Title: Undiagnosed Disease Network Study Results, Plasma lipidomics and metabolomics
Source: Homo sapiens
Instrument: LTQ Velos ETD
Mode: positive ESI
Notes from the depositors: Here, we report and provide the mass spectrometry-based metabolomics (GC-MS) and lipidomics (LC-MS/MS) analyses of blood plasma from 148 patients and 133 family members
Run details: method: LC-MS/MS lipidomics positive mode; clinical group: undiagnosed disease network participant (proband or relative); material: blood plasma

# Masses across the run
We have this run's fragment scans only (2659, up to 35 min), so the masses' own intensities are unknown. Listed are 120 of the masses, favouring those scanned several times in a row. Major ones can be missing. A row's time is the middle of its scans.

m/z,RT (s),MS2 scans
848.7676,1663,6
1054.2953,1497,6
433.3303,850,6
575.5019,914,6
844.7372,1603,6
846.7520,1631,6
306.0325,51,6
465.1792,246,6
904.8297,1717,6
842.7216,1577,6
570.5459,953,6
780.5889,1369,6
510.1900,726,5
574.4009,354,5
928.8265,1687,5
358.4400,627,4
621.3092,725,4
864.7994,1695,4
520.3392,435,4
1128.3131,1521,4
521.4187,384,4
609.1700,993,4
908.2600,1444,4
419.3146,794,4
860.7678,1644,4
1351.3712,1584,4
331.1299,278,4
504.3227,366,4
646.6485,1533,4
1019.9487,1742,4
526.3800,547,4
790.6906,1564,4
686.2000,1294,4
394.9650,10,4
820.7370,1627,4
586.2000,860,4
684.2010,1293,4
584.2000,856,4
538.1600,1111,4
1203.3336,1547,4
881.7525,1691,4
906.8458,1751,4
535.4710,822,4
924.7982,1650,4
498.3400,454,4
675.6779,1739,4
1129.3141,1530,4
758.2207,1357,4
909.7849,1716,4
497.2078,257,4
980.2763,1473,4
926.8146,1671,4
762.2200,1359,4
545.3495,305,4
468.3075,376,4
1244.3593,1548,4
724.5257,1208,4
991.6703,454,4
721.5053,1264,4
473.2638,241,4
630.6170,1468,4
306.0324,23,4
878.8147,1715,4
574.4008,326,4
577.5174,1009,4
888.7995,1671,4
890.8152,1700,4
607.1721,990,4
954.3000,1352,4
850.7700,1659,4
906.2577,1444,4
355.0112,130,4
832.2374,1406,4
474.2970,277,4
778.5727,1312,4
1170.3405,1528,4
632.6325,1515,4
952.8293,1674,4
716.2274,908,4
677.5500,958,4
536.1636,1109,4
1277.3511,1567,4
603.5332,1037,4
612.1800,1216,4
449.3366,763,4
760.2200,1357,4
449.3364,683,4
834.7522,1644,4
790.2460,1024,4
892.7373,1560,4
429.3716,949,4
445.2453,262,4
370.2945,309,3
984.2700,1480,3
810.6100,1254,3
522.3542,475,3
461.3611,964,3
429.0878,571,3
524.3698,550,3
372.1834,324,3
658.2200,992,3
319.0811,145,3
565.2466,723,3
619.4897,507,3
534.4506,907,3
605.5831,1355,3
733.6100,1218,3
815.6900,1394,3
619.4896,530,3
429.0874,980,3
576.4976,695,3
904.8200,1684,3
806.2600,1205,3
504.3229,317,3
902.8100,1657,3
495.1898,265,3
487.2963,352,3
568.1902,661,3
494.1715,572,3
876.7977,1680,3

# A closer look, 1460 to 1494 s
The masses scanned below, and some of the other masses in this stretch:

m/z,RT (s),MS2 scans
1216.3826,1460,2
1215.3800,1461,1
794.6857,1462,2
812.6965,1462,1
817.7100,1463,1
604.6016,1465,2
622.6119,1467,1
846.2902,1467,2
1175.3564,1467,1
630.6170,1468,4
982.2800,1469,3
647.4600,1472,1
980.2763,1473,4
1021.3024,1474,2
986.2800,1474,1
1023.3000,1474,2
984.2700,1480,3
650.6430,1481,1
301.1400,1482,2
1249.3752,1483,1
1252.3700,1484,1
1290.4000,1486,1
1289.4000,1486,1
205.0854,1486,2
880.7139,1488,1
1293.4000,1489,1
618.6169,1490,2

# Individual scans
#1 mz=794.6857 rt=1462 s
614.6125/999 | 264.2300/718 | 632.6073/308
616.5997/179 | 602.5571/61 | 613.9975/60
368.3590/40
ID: Ion formula C48H92NO7+; adduct and structure open. This scan alone may not settle the call.

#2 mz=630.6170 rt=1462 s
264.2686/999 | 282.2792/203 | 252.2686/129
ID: Tentatively the lipid Cer 42:2;O2 (C42H81NO3, [M+H-H2O]+). Confidence 0.67.
Peak assignments:
252.2686 = C17H34N+
264.2686 = C18H34N+
282.2792 = C18H36NO+

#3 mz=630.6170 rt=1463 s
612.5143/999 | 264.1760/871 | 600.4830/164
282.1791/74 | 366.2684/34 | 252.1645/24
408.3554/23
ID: Ion formula C42H80NO2+; adduct and structure open. This scan alone may not settle the call. Some main peaks are unassigned, so the spectrum may be mixed.

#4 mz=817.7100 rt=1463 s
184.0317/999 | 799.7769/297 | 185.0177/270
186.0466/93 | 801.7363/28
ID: Tentative composition C47H98N2O6P+. This scan alone may not settle the call.

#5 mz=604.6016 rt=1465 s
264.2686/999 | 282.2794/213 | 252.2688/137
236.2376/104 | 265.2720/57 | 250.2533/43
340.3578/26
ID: Level 3: Cer 18:1;O2/22:0 | C40H79NO3 | [M+H-H2O]+. Double-bond positions are not determined.
Peak assignments:
236.2376 = C16H30N+
250.2533 = C17H32N+
252.2688 = C17H34N+
264.2686 = C18H34N+
282.2794 = C18H36NO+

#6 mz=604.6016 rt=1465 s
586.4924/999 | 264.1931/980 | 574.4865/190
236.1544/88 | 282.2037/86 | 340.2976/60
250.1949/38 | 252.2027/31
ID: Tentative composition C40H78NO2+. This scan alone may not settle the call. Some main peaks are unassigned, so the spectrum may be mixed.

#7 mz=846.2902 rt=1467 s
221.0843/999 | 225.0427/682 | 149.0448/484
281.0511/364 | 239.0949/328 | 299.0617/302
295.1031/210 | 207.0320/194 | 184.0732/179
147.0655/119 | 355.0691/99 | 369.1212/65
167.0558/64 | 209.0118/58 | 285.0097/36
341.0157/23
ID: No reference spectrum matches. Formula: undetermined. Fragments with one fitting formula: 167.0558 C6H7N4O2+, 149.0448 C5H9O5+, 147.0655 C6H11O4+.

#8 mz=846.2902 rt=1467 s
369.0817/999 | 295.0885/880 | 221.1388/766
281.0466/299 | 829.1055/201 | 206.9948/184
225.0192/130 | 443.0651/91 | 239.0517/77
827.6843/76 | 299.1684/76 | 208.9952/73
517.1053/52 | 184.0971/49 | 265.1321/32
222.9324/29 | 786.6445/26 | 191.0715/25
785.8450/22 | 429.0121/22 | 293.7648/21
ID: Likely siloxane background ion. This scan alone may not settle the call. Confidence 0.93.

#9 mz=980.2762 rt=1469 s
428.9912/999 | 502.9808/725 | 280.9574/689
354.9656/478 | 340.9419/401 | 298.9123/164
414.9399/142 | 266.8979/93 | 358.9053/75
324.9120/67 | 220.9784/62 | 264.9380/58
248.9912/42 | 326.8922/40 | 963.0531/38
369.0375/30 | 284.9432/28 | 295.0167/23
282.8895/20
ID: C45H51NNaO22+; most likely C45H51NO22 as [M+Na]+. No structure assigned. This scan alone may not settle the call. Confidence 0.85.
Peak assignments:
354.9656 = C8H5NO15+•
428.9912 = C13H10NaO15+
502.9808 = C16H9NO18+•

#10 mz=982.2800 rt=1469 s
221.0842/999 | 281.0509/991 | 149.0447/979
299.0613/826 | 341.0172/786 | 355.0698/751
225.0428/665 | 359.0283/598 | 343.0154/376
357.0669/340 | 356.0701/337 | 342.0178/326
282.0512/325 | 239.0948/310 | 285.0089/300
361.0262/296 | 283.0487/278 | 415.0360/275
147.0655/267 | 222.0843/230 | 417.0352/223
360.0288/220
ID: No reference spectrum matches. Formula: undetermined. Fragments with one fitting formula: 149.0447 C5H9O5+, 147.0655 C6H11O4+.

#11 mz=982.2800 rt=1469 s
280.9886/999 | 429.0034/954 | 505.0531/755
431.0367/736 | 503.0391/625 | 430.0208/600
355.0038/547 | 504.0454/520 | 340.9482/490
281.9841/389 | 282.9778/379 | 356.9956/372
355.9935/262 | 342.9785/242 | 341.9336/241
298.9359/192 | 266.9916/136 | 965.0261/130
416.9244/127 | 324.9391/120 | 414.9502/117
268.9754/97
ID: Tentative composition C43H52NO25+. Confidence 0.59.
Peak assignments:
356.9956 = C12H7NO12+•
414.9502 = C9H5NO18+•
430.0208 = C12H14O17+•

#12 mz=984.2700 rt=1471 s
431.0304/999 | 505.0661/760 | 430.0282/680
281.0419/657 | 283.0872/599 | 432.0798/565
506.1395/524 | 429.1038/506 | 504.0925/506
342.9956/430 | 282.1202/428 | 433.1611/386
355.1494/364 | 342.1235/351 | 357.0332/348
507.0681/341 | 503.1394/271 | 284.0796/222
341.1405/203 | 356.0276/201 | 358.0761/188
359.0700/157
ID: Likely siloxane background ion. This scan alone may not settle the call. Confidence 0.90.

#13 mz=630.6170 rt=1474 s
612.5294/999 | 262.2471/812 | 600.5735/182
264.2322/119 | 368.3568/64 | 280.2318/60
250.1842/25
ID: Tentative composition C42H80NO2+. This scan alone may not settle the call. Some main peaks are unassigned, so the spectrum may be mixed.

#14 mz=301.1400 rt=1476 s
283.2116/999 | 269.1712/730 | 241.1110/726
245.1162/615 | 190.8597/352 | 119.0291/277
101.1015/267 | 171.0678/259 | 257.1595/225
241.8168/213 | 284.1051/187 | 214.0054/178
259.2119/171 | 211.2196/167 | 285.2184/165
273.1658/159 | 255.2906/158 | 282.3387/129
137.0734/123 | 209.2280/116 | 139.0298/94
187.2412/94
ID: Tentative composition C16H22NaO4+. This scan alone may not settle the call. Some main peaks are unassigned, so the spectrum may be mixed.

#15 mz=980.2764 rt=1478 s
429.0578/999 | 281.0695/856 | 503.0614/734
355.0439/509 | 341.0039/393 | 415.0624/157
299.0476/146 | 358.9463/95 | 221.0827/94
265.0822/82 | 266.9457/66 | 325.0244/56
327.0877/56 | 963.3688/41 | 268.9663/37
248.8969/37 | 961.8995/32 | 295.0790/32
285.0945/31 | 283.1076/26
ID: C45H51NNaO22+; most likely C45H51NO22 as [M+Na]+. No structure assigned. This scan alone may not settle the call. Confidence 0.91.
Peak assignments:
355.0439 = C18H11O8+
429.0578 = C22H14NaO8+
503.0614 = C26H15O11+

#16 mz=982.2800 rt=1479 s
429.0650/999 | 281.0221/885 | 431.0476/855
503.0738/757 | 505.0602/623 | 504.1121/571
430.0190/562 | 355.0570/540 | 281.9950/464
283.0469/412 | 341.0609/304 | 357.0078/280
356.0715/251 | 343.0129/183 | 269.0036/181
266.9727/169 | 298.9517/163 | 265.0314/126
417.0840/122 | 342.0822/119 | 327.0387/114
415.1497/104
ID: Tentative composition C43H52NO25+. This scan alone may not settle the call. Confidence 0.75.
Peak assignments:
283.0469 = C15H9NO5+•
342.0822 = C14H16NO9+
343.0129 = C9H11O14+
357.0078 = C13H9O12+
417.0840 = C23H15NO7+•
429.0650 = C17H17O13+
504.1121 = C23H22NO12+
505.0602 = C22H17O14+

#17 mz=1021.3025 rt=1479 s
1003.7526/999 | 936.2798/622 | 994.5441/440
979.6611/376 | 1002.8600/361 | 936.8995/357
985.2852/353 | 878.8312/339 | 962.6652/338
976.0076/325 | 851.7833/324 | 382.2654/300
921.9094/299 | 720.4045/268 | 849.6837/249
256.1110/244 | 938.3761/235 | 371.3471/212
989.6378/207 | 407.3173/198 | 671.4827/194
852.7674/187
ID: Tentative composition C47H54N2NaO22+. This ion alone may not settle the call.

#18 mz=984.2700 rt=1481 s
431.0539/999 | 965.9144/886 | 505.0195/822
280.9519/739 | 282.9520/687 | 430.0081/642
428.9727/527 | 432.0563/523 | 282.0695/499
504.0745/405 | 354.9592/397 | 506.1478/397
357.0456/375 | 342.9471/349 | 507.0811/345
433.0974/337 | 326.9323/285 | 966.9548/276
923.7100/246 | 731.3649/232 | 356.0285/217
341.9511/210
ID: Likely siloxane background ion. This scan alone may not settle the call. Confidence 0.93.

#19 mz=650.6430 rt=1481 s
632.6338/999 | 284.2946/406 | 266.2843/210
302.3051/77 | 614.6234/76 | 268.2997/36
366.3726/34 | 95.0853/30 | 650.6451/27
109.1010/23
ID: Tentatively the lipid Cer 42:1;O2 (C42H83NO3, [M+H]+). Confidence 0.67.
Peak assignments:
266.2843 = C18H36N+
284.2946 = C18H38NO+
302.3051 = C18H40NO2+
614.6234 = C42H80NO+ (2 H2O lost)
632.6338 = C42H82NO2+ (H2O lost)
650.6451 = C42H84NO3+ precursor

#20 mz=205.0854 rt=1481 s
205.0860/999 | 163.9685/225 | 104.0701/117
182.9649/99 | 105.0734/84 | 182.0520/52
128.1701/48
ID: Tentative composition C12H13O3+. This scan alone may not settle the call.

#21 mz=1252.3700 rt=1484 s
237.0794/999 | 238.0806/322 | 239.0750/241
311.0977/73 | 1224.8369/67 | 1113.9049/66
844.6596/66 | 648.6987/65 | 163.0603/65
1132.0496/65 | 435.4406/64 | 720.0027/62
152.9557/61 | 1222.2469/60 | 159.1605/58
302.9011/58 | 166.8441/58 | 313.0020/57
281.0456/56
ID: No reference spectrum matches. Formula: undetermined. Fragments with one fitting formula: 163.0603 C6H11O5+, 159.1605 C7H19N4+.

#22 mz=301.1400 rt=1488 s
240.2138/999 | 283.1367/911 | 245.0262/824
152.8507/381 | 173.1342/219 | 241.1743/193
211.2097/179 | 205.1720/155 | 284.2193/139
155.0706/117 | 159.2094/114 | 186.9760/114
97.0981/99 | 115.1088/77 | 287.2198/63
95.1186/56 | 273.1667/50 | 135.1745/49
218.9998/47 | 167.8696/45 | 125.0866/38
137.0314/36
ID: Tentative composition C16H22NaO4+. This scan alone may not settle the call. Some main peaks are unassigned, so the spectrum may be mixed.

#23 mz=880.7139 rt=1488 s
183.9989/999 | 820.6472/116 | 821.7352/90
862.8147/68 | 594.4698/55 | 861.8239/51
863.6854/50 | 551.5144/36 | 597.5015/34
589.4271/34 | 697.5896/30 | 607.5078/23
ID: Tentative composition C52H99NO7P+. This scan alone may not settle the call.

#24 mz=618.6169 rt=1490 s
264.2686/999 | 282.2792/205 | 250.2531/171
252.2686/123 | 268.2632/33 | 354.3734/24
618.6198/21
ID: Level 3: Cer 18:1;O2/23:0 | C41H81NO3 | [M+H-H2O]+.
Peak assignments:
250.2531 = C17H32N+
252.2686 = C17H34N+
264.2686 = C18H34N+
282.2792 = C18H36NO+
618.6198 = C41H80NO2+ precursor

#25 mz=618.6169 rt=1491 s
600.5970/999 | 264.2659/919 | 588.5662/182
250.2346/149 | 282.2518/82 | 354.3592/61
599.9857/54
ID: Ion formula C41H80NO2+; adduct and structure open. This scan alone may not settle the call. Some main peaks are unassigned, so the spectrum may be mixed.

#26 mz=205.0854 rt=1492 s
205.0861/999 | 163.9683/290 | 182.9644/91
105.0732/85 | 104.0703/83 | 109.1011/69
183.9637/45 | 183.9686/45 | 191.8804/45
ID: Tentative composition C12H13O3+. This scan alone may not settle the call.

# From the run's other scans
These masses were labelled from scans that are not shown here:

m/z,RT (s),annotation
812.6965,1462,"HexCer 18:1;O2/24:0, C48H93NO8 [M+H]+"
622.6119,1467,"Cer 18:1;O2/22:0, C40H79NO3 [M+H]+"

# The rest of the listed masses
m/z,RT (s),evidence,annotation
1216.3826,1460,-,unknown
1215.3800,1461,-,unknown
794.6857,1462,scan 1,probably C48H92NO7+
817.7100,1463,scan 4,tentatively C47H98N2O6P+
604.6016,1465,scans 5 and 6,"Cer 18:1;O2/22:0, C40H79NO3 [M+H-H2O]+"
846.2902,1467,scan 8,probably a siloxane background ion
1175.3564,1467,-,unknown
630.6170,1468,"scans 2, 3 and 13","tentatively Cer 42:2;O2, C42H81NO3 [M+H-H2O]+"
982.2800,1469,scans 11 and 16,tentatively C43H52NO25+
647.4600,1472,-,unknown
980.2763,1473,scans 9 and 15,probably C45H51NO22 [M+Na]+
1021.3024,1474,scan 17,tentatively C47H54N2NaO22+
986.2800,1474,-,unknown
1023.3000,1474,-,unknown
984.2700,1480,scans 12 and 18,probably a siloxane background ion
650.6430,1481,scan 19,"tentatively Cer 42:1;O2, C42H83NO3 [M+H]+"
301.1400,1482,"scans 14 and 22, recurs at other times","tentatively C16H22NaO4+ (the spectrum may be mixed) (perhaps background, or a peak's tail)"
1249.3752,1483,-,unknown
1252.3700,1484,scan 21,unknown
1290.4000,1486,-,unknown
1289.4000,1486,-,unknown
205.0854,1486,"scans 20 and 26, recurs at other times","tentatively C12H13O3+ (perhaps background, or a peak's tail)"
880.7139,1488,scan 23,tentatively C52H99NO7P+
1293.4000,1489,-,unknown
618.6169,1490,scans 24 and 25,"Cer 18:1;O2/23:0, C41H81NO3 [M+H-H2O]+"